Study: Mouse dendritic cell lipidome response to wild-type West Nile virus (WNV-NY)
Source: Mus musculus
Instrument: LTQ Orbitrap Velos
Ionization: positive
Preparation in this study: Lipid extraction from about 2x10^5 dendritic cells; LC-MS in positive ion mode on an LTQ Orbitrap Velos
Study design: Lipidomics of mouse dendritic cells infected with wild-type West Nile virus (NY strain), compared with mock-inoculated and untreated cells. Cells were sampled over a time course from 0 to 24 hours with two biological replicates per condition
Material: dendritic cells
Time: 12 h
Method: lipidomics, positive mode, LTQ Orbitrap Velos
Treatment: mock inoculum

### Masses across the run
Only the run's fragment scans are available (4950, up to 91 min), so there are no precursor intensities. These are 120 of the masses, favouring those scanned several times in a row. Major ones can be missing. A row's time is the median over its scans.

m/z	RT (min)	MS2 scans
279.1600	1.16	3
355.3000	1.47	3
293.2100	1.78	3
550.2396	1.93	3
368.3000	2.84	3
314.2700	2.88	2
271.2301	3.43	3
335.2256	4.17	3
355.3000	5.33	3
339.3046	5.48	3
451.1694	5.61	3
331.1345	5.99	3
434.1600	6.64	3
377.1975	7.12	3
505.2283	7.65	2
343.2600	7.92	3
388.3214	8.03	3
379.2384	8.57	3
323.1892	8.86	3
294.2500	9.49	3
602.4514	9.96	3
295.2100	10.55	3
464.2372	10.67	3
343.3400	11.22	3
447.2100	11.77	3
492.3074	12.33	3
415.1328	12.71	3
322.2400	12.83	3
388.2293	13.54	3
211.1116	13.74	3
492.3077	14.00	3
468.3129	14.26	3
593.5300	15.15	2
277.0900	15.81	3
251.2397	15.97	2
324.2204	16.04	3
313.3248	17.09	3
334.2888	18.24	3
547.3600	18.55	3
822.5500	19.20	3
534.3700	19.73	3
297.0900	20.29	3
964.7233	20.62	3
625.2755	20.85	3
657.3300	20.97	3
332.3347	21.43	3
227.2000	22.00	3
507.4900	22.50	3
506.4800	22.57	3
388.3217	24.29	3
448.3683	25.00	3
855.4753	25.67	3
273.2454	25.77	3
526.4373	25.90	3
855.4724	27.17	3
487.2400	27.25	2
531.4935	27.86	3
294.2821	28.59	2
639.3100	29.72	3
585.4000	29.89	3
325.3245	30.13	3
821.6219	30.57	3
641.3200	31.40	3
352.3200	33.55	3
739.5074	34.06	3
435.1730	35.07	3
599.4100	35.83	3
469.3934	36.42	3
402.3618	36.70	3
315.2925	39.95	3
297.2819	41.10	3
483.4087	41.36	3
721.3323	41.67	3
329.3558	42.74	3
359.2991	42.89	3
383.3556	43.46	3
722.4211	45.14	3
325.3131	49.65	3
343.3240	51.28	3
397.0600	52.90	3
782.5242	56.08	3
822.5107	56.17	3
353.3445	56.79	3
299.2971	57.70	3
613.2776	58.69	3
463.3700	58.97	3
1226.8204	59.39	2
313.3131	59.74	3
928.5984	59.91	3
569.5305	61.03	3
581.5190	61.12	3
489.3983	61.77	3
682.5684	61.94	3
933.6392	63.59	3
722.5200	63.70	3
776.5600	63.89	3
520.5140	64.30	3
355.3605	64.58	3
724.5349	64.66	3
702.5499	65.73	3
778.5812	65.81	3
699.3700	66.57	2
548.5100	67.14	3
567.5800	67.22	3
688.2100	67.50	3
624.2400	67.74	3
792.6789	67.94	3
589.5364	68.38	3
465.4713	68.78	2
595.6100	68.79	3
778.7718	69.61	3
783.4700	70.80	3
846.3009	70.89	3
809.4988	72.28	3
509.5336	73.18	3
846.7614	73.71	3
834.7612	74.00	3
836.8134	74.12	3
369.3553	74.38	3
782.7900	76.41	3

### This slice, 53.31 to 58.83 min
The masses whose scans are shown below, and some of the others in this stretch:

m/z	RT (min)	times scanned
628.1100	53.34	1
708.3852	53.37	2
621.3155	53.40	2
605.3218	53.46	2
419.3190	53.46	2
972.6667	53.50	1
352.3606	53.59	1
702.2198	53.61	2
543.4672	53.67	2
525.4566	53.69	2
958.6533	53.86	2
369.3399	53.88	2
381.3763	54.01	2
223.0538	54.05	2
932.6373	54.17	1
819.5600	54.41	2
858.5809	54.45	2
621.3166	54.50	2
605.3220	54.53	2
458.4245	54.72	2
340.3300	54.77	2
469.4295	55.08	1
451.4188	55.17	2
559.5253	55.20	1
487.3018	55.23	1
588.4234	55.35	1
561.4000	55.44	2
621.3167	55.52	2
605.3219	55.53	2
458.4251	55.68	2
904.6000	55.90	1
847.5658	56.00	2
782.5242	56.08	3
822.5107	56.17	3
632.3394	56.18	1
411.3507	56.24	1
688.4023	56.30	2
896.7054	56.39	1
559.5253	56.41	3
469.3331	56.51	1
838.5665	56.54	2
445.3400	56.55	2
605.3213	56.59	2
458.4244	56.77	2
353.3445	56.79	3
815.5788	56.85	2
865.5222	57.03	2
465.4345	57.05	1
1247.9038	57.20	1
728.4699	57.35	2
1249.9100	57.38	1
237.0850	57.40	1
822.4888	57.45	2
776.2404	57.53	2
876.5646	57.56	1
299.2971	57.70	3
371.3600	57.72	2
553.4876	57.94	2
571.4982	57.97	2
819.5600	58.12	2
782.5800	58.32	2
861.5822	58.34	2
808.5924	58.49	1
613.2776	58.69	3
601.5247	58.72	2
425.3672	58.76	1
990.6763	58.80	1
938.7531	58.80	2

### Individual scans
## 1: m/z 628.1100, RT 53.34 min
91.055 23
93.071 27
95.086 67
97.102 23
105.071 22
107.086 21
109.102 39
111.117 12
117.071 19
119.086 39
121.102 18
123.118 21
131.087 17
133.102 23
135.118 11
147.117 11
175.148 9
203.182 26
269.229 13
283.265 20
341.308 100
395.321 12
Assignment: Low-mass fragments fit 135.118 C10H15+, 133.102 C10H13+, 131.087 C10H11+, 123.118 C9H15+, 121.102 C9H13+, 119.086 C9H11+, 117.071 C9H9+, 111.117 C8H15+, 109.102 C8H13+, 107.086 C8H11+, 105.071 C8H9+, 97.102 C7H13+, 95.086 C7H11+, 93.071 C7H9+, 91.055 C7H7+. Often a marker: 91.055 (benzyl or tropylium); isomers are possible.

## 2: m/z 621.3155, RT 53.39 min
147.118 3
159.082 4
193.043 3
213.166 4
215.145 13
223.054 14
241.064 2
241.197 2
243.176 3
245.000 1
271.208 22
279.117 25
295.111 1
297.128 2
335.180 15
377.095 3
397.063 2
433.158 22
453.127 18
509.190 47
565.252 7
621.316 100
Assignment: C33H51O7P2+; most likely C33H50O7P2 as [M+H]+. No structure assigned. Estimated probability 0.96. Class: Benzene and substituted derivatives.
Assigned peaks:
- 147.118 C11H15+
- 159.082 C11H11O+
- 213.166 C16H21+
- 215.145 C15H19O+
- 223.054 C11H12O3P+
- 241.197 C18H25+
- 243.176 C17H23O+
- 271.208 C19H27O+
- 279.117 C15H20O3P+
- 297.128 C15H22O4P+
- 335.180 C19H28O3P+
- 377.095 C15H23O7P2+
- 397.063 C17H19O7P2+
- 433.158 C19H31O7P2+
- 453.127 C21H27O7P2+
- 509.190 C25H35O7P2+
- 565.252 C29H43O7P2+ (C4H8 lost)
- 621.316 C33H51O7P2+ precursor

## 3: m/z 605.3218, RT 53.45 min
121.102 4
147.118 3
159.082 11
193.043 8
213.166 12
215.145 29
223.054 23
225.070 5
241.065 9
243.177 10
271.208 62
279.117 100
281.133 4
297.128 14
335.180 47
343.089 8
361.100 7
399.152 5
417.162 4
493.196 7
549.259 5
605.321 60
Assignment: Bis (2,4-di-tert-butylphenyl) pentaerythritol diphosphite, CC(C)(C)c1ccc(OP2OCC3(CO2)COP(Oc2ccc(C(C)(C)C)cc2C(C)(C)C)OC3)c(C(C)(C)C)c1 or a close isomer (C33H50O6P2, [M+H]+). Estimated probability 0.91. Class: Benzene and substituted derivatives.
Assigned peaks:
- 121.102 C9H13+
- 159.082 C11H11O+
- 213.166 C16H21+
- 215.145 C15H19O+
- 223.054 C11H12O3P+
- 225.070 C11H14O3P+
- 243.177 C17H23O+
- 271.208 C19H27O+
- 279.117 C15H20O3P+
- 335.180 C19H28O3P+
- 343.089 C15H21O5P2+
- 361.100 C15H23O6P2+
- 399.152 C19H29O5P2+
- 417.162 C19H31O6P2+
- 493.196 C25H35O6P2+
- 549.259 C29H43O6P2+ (C4H8 lost)
- 605.321 C33H51O6P2+ precursor
Possible structures for C33H50O6P2 [M+H]+ (probability):
- Bis (2,4-di-tert-butylphenyl) pentaerythritol diphosphite, CC(C)(C)c1ccc(OP2OCC3(CO2)COP(Oc2ccc(C(C)(C)C)cc2C(C)(C)C)OC3)c(C(C)(C)C)c1, p=41%
- other, p=59%

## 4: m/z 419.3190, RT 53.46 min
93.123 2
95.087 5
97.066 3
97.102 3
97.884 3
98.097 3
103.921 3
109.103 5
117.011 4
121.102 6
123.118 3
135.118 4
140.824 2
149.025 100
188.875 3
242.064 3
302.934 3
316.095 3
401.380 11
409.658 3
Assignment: C26H43O4+; most likely C26H42O4 as [M+H]+. No structure assigned. Estimated probability 0.92. Class: Benzene and substituted derivatives.
Assigned peaks:
- 95.087 C7H11+
- 109.103 C8H13+
- 121.102 C9H13+
- 149.025 C8H5O3+

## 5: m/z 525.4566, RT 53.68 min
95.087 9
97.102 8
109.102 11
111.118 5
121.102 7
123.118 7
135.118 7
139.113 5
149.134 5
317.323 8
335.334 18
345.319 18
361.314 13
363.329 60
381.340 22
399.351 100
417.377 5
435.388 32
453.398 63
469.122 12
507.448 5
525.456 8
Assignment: Best formula C32H60O5 as [M+H]+; not identified further.
Assigned peaks:
- 95.087 C7H11+
- 97.102 C7H13+
- 109.102 C8H13+
- 111.118 C8H15+
- 121.102 C9H13+
- 123.118 C9H15+
- 135.118 C10H15+
- 139.113 C9H15O+
- 149.134 C11H17+
- 317.323 C23H41+
- 335.334 C23H43O+
- 363.329 C24H43O2+
- 381.340 C24H45O3+
- 399.351 C24H47O4+
- 435.388 C28H51O3+ (C4H10O2 lost)
- 453.398 C28H53O4+ (C4H8O lost)
- 525.456 C32H61O5+ precursor

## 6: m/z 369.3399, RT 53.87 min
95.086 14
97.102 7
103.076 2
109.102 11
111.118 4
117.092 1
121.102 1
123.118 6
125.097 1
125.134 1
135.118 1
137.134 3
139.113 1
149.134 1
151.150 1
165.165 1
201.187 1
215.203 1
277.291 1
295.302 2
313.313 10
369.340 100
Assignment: Ion formula C23H45O3+; adduct and structure open. Estimated probability 0.96.
Assigned peaks:
- 95.086 C7H11+
- 97.102 C7H13+
- 103.076 C5H11O2+
- 109.102 C8H13+
- 111.118 C8H15+
- 117.092 C6H13O2+
- 121.102 C9H13+
- 123.118 C9H15+
- 125.097 C8H13O+
- 125.134 C9H17+
- 135.118 C10H15+
- 137.134 C10H17+
- 139.113 C9H15O+
- 149.134 C11H17+
- 151.150 C11H19+
- 165.165 C12H21+
- 201.187 C12H25O2+
- 215.203 C13H27O2+
- 277.291 C20H37+ (C3H8O3 lost)
- 295.302 C20H39O+ (C3H6O2 lost)
- 313.313 C20H41O2+ (C3H4O lost)
- 369.340 C23H45O3+ precursor

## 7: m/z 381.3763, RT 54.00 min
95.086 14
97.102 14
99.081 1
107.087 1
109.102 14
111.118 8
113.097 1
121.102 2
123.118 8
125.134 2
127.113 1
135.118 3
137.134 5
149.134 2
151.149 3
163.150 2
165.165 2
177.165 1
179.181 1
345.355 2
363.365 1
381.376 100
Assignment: C25H49O2+; most likely C25H48O2 as [M+H]+. No structure assigned. Estimated probability 0.82.
Assigned peaks:
- 95.086 C7H11+
- 97.102 C7H13+
- 99.081 C6H11O+
- 107.087 C8H11+
- 109.102 C8H13+
- 111.118 C8H15+
- 113.097 C7H13O+
- 121.102 C9H13+
- 123.118 C9H15+
- 125.134 C9H17+
- 127.113 C8H15O+
- 135.118 C10H15+
- 137.134 C10H17+
- 149.134 C11H17+
- 151.149 C11H19+
- 163.150 C12H19+
- 165.165 C12H21+
- 177.165 C13H21+
- 179.181 C13H23+
- 345.355 C25H45+ (2 H2O lost)
- 363.365 C25H47O+ (H2O lost)
- 381.376 C25H49O2+ precursor

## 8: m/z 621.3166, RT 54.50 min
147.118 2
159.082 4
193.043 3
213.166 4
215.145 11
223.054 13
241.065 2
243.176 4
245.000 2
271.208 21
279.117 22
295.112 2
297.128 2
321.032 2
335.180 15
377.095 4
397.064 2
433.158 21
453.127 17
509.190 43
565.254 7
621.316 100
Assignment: C33H51O7P2+; most likely C33H50O7P2 as [M+H]+. No structure assigned. Estimated probability 0.96. Class: Benzene and substituted derivatives.
Assigned peaks:
- 147.118 C11H15+
- 159.082 C11H11O+
- 213.166 C16H21+
- 215.145 C15H19O+
- 223.054 C11H12O3P+
- 243.176 C17H23O+
- 245.000 C5H11O7P2+
- 271.208 C19H27O+
- 279.117 C15H20O3P+
- 335.180 C19H28O3P+
- 377.095 C15H23O7P2+
- 397.064 C17H19O7P2+
- 433.158 C19H31O7P2+
- 453.127 C21H27O7P2+
- 509.190 C25H35O7P2+
- 565.254 C29H43O7P2+ (C4H8 lost)
- 621.316 C33H51O7P2+ precursor

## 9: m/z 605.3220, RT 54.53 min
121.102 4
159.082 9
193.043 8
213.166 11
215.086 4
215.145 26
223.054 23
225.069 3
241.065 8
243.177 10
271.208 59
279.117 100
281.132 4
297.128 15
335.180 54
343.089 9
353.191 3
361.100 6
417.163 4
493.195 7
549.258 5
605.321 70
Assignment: Bis (2,4-di-tert-butylphenyl) pentaerythritol diphosphite, CC(C)(C)c1ccc(OP2OCC3(CO2)COP(Oc2ccc(C(C)(C)C)cc2C(C)(C)C)OC3)c(C(C)(C)C)c1 or a close isomer (C33H50O6P2, [M+H]+). Estimated probability 0.91. Class: Benzene and substituted derivatives.
Assigned peaks:
- 159.082 C11H11O+
- 213.166 C16H21+
- 215.145 C15H19O+
- 223.054 C11H12O3P+
- 243.177 C17H23O+
- 271.208 C19H27O+
- 279.117 C15H20O3P+
- 335.180 C19H28O3P+
- 343.089 C15H21O5P2+
- 361.100 C15H23O6P2+
- 417.163 C19H31O6P2+
- 493.195 C25H35O6P2+
- 549.258 C29H43O6P2+ (C4H8 lost)
- 605.321 C33H51O6P2+ precursor
Possible structures for C33H50O6P2 [M+H]+ (probability):
- Bis (2,4-di-tert-butylphenyl) pentaerythritol diphosphite, CC(C)(C)c1ccc(OP2OCC3(CO2)COP(Oc2ccc(C(C)(C)C)cc2C(C)(C)C)OC3)c(C(C)(C)C)c1, p=41%
- other, p=59%

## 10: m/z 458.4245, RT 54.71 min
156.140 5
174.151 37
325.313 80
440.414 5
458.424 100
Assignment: C27H56NO4+; most likely C27H55NO4 as [M+H]+. No structure assigned. Estimated probability 0.94. Class: Fatty Acyls.
Assigned peaks:
- 156.140 C9H18NO+
- 174.151 C9H20NO2+
- 325.313 C21H41O2+
- 440.414 C27H54NO3+ (H2O lost)
- 458.424 C27H56NO4+ precursor
Possible structures for C27H55NO4 [M+H]+ (probability):
- CCCCCCCCCCCCCCCCCC(=O)OC(C)CN(CC(C)O)CC(C)O (in silico), p=10%
- other, p=90%

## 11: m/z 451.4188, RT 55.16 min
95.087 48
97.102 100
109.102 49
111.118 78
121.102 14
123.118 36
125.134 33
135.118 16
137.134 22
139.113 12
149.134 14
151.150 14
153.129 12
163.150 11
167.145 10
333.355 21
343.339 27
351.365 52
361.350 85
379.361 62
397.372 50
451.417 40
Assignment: Ion formula C29H55O3+; adduct and structure open. Estimated probability 0.93.
Assigned peaks:
- 95.087 C7H11+
- 97.102 C7H13+
- 109.102 C8H13+
- 111.118 C8H15+
- 121.102 C9H13+
- 123.118 C9H15+
- 125.134 C9H17+
- 135.118 C10H15+
- 137.134 C10H17+
- 139.113 C9H15O+
- 149.134 C11H17+
- 151.150 C11H19+
- 153.129 C10H17O+
- 163.150 C12H19+
- 167.145 C11H19O+
- 333.355 C24H45+
- 351.365 C24H47O+
- 361.350 C25H45O+ (C4H10O2 lost)
- 379.361 C25H47O2+ (C4H8O lost)
- 397.372 C25H49O3+ (C4H6 lost)
- 451.417 C29H55O3+ precursor

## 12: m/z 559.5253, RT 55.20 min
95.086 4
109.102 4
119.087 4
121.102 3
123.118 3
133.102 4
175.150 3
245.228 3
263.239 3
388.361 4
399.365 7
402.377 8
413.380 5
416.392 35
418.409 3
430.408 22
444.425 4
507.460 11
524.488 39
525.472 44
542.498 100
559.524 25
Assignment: Tentative composition C36H67N2O2+. Estimated probability 0.81.
Assigned peaks:
- 95.086 C7H11+
- 388.361 C26H46NO+
- 399.365 C28H47O+
- 402.377 C27H48NO+
- 416.392 C28H50NO+
- 430.408 C29H52NO+
- 524.488 C36H62NO+ (H2O + NH3 lost)
- 542.498 C36H64NO2+ (NH3 lost)
- 559.524 C36H67N2O2+ precursor

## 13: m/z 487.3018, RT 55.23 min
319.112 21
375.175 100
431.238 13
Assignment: C29H44O4P+; most likely C29H43O4P as [M+H]+. No structure assigned. Estimated probability 0.94. Class: Organic phosphoric acids and derivatives.
Assigned peaks:
- 319.112 C17H20O4P+
- 375.175 C21H28O4P+
- 431.238 C25H36O4P+ (C4H8 lost)
Possible structures for C29H43O4P [M+H]+ (probability):
- CC(C)(C)c1cc2c(c(C(C)(C)C)c1)OP(=O)(O)Oc1c(cc(C(C)(C)C)cc1C(C)(C)C)C2, p=33%
- CC(C)(C)c1ccc2c(C(C)(C)C)c1Cc1c(C(C)(C)C)ccc(c1C(C)(C)C)OP(=O)(O)O2, p=4%
- COP1(=O)Oc2c(cc(C(C)(C)C)cc2C(C)(C)C)-c2cc(C(C)(C)C)cc(C(C)(C)C)c2O1, p=4%
- CC(C)(C)c1cc2c(c(C(C)(C)C)c1)Cc1c(cc(C(C)(C)C)cc1C(C)(C)C)OP(=O)(O)O2, p=4%
- other, p=55%

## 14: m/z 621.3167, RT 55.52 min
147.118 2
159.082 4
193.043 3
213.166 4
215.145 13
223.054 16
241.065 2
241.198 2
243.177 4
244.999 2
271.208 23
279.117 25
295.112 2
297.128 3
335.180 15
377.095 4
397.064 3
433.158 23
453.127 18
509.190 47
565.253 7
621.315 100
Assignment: C33H51O7P2+; most likely C33H50O7P2 as [M+H]+. No structure assigned. Estimated probability 0.96. Class: Benzene and substituted derivatives.
Assigned peaks:
- 147.118 C11H15+
- 159.082 C11H11O+
- 213.166 C16H21+
- 215.145 C15H19O+
- 223.054 C11H12O3P+
- 241.065 C11H14O4P+
- 243.177 C17H23O+
- 244.999 C5H11O7P2+
- 271.208 C19H27O+
- 279.117 C15H20O3P+
- 297.128 C15H22O4P+
- 335.180 C19H28O3P+
- 377.095 C15H23O7P2+
- 397.064 C17H19O7P2+
- 433.158 C19H31O7P2+
- 453.127 C21H27O7P2+
- 509.190 C25H35O7P2+
- 565.253 C29H43O7P2+ (C4H8 lost)
- 621.315 C33H51O7P2+ precursor

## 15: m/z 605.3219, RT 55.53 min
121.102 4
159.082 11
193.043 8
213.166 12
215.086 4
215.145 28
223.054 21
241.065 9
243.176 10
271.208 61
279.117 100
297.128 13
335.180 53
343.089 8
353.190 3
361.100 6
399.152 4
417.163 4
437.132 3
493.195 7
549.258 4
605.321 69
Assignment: Bis (2,4-di-tert-butylphenyl) pentaerythritol diphosphite, CC(C)(C)c1ccc(OP2OCC3(CO2)COP(Oc2ccc(C(C)(C)C)cc2C(C)(C)C)OC3)c(C(C)(C)C)c1 or a close isomer (C33H50O6P2, [M+H]+). Estimated probability 0.91. Class: Benzene and substituted derivatives.
Assigned peaks:
- 121.102 C9H13+
- 159.082 C11H11O+
- 213.166 C16H21+
- 215.086 C10H16O3P+
- 215.145 C15H19O+
- 223.054 C11H12O3P+
- 243.176 C17H23O+
- 271.208 C19H27O+
- 279.117 C15H20O3P+
- 335.180 C19H28O3P+
- 343.089 C15H21O5P2+
- 361.100 C15H23O6P2+
- 399.152 C19H29O5P2+
- 493.195 C25H35O6P2+
- 549.258 C29H43O6P2+ (C4H8 lost)
- 605.321 C33H51O6P2+ precursor
Possible structures for C33H50O6P2 [M+H]+ (probability):
- Bis (2,4-di-tert-butylphenyl) pentaerythritol diphosphite, CC(C)(C)c1ccc(OP2OCC3(CO2)COP(Oc2ccc(C(C)(C)C)cc2C(C)(C)C)OC3)c(C(C)(C)C)c1, p=41%
- other, p=59%

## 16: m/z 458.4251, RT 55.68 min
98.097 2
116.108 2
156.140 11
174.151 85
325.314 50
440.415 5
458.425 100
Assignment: C27H56NO4+; most likely C27H55NO4 as [M+H]+. No structure assigned. Estimated probability 0.94. Class: Fatty Acyls.
Assigned peaks:
- 156.140 C9H18NO+
- 174.151 C9H20NO2+
- 325.314 C21H41O2+
- 440.415 C27H54NO3+ (H2O lost)
- 458.425 C27H56NO4+ precursor
Possible structures for C27H55NO4 [M+H]+ (probability):
- CCCCCCCCCCCCCCCCCC(=O)OC(C)CN(CC(C)O)CC(C)O (in silico), p=10%
- other, p=90%

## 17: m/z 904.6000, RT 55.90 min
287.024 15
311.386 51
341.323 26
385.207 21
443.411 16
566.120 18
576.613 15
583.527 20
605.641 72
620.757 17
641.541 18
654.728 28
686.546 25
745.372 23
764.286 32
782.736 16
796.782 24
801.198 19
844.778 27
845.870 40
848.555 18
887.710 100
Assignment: Tentative composition C47H87NO13P+.

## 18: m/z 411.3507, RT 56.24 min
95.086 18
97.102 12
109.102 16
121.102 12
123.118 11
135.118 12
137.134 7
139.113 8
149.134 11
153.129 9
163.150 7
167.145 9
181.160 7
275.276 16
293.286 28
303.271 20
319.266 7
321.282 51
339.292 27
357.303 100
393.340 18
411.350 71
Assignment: Tentative composition C25H47O4+. Estimated probability 0.74.
Assigned peaks:
- 95.086 C7H11+
- 97.102 C7H13+
- 109.102 C8H13+
- 121.102 C9H13+
- 123.118 C9H15+
- 135.118 C10H15+
- 137.134 C10H17+
- 139.113 C9H15O+
- 149.134 C11H17+
- 153.129 C10H17O+
- 163.150 C12H19+
- 167.145 C11H19O+
- 181.160 C12H21O+
- 275.276 C20H35+
- 293.286 C20H37O+
- 321.282 C21H37O2+ (C4H10O2 lost)
- 339.292 C21H39O3+ (C4H8O lost)
- 357.303 C21H41O4+ (C4H6 lost)
- 393.340 C25H45O3+ (H2O lost)
- 411.350 C25H47O4+ precursor

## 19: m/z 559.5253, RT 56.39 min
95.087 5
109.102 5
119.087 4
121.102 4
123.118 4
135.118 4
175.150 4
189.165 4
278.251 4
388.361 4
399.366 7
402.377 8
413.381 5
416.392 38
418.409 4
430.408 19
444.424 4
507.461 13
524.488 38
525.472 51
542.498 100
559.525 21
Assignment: Tentative composition C36H67N2O2+. Estimated probability 0.81.
Assigned peaks:
- 95.087 C7H11+
- 109.102 C8H13+
- 119.087 C9H11+
- 135.118 C10H15+
- 388.361 C26H46NO+
- 399.366 C28H47O+
- 402.377 C27H48NO+
- 413.381 C29H49O+
- 416.392 C28H50NO+
- 430.408 C29H52NO+
- 524.488 C36H62NO+ (H2O + NH3 lost)
- 542.498 C36H64NO2+ (NH3 lost)
- 559.525 C36H67N2O2+ precursor

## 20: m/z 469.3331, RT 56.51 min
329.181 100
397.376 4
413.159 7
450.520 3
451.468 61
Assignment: Tentative composition C28H46NaO4+.

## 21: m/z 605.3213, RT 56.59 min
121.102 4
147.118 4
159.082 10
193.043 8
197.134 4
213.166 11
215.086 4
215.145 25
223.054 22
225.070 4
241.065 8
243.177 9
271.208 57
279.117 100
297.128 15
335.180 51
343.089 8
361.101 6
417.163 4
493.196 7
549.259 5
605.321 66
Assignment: [M+H]+ of Bis (2,4-di-tert-butylphenyl) pentaerythritol diphosphite (C33H50O6P2); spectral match. CC(C)(C)c1ccc(OP2OCC3(CO2)COP(Oc2ccc(C(C)(C)C)cc2C(C)(C)C)OC3)c(C(C)(C)C)c1.
Assigned peaks:
- 159.082 C11H11O+
- 213.166 C16H21+
- 215.145 C15H19O+
- 223.054 C11H12O3P+
- 243.177 C17H23O+
- 271.208 C19H27O+
- 279.117 C15H20O3P+
- 335.180 C19H28O3P+
- 605.321 C33H51O6P2+ precursor

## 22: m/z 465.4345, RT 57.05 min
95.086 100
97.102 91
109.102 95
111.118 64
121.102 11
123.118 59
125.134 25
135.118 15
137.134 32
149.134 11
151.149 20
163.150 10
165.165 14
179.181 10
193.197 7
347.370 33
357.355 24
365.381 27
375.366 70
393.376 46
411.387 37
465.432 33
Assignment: Tentative composition C30H57O3+. Estimated probability 0.58.
Assigned peaks:
- 95.086 C7H11+
- 97.102 C7H13+
- 109.102 C8H13+
- 111.118 C8H15+
- 121.102 C9H13+
- 123.118 C9H15+
- 125.134 C9H17+
- 135.118 C10H15+
- 137.134 C10H17+
- 149.134 C11H17+
- 151.149 C11H19+
- 163.150 C12H19+
- 165.165 C12H21+
- 179.181 C13H23+
- 193.197 C14H25+
- 347.370 C25H47+
- 365.381 C25H49O+
- 375.366 C26H47O+ (C4H10O2 lost)
- 393.376 C26H49O2+ (C4H8O lost)
- 411.387 C26H51O3+ (C4H6 lost)
- 465.432 C30H57O3+ precursor

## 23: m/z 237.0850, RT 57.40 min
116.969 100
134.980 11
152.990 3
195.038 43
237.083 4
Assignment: Likely calcium adduct ion: CaC8H21O3S+. Estimated probability 0.93.

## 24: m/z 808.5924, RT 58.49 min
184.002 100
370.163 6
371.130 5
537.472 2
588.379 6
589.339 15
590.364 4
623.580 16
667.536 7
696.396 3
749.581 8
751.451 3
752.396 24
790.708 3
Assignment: Tentative composition C46H83NO8P+. Estimated probability 0.56.
Assigned peaks:
- 184.002 C3H7NO6P+
- 623.580 C43H75O2+

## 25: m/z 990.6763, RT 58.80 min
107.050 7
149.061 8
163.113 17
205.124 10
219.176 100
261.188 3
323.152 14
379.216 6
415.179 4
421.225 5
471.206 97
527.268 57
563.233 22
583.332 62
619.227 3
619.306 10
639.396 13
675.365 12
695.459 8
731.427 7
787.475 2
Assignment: Low-mass fragments fit 163.113 C11H15O+, 107.050 C7H7O+.

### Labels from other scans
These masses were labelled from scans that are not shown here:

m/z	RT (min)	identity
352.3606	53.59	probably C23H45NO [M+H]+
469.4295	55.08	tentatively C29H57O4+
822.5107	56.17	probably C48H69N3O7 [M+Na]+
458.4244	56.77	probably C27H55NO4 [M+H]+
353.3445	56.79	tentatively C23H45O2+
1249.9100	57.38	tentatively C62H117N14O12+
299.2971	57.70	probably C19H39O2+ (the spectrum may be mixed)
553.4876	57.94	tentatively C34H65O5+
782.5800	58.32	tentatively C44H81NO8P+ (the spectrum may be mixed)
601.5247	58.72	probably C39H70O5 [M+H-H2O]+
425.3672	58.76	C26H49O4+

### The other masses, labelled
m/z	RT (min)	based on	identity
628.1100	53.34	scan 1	unknown
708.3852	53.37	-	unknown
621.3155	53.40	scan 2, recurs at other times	probably C33H50O7P2 [M+H]+ (perhaps background, or a peak's tail)
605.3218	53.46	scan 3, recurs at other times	Bis (2,4-di-tert-butylphenyl) pentaerythritol diphosphite or an isomer, C33H50O6P2 [M+H]+, usually a lab contaminant (perhaps background, or a peak's tail)
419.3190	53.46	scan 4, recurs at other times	probably C26H42O4 [M+H]+ (perhaps background, or a peak's tail)
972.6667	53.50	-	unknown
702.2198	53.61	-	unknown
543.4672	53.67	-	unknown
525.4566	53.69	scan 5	probably C32H60O5 [M+H]+
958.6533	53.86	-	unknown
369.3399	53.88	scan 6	C23H45O3+
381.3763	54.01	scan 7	probably C25H48O2 [M+H]+
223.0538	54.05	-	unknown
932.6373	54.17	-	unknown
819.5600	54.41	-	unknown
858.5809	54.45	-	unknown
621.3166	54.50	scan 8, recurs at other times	probably C33H50O7P2 [M+H]+ (perhaps background, or a peak's tail)
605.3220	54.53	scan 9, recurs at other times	Bis (2,4-di-tert-butylphenyl) pentaerythritol diphosphite or an isomer, C33H50O6P2 [M+H]+, usually a lab contaminant (perhaps background, or a peak's tail)
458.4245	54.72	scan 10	probably C27H55NO4 [M+H]+
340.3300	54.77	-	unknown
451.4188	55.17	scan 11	C29H55O3+
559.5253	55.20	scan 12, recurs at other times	tentatively C36H67N2O2+ (perhaps background, or a peak's tail)
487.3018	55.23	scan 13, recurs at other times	probably C29H43O4P [M+H]+ (perhaps background, or a peak's tail)
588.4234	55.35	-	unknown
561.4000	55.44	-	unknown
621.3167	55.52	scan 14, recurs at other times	probably C33H50O7P2 [M+H]+ (perhaps background, or a peak's tail)
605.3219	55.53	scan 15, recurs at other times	Bis (2,4-di-tert-butylphenyl) pentaerythritol diphosphite or an isomer, C33H50O6P2 [M+H]+, usually a lab contaminant (perhaps background, or a peak's tail)
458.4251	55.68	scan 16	probably C27H55NO4 [M+H]+
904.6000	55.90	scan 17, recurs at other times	tentatively C47H87NO13P+ (perhaps background, or a peak's tail)
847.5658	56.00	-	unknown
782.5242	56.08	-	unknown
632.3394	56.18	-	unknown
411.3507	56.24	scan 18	tentatively C25H47O4+
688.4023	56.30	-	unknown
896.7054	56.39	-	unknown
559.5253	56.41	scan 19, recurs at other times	tentatively C36H67N2O2+ (perhaps background, or a peak's tail)
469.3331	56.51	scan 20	tentatively C28H46NaO4+
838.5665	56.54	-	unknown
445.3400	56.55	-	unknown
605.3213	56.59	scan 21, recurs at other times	putatively Bis (2,4-di-tert-butylphenyl) pentaerythritol diphosphite, C33H50O6P2 [M+H]+, usually a lab contaminant (perhaps background, or a peak's tail)
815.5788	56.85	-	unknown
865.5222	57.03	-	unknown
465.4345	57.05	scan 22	tentatively C30H57O3+
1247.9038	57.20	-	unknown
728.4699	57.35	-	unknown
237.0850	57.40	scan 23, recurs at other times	probably a calcium adduct ion (perhaps background, or a peak's tail)
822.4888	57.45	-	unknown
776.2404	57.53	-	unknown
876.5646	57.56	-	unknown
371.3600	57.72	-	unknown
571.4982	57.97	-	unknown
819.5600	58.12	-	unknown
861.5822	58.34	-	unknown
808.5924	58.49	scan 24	tentatively C46H83NO8P+
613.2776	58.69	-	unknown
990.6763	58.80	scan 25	unknown
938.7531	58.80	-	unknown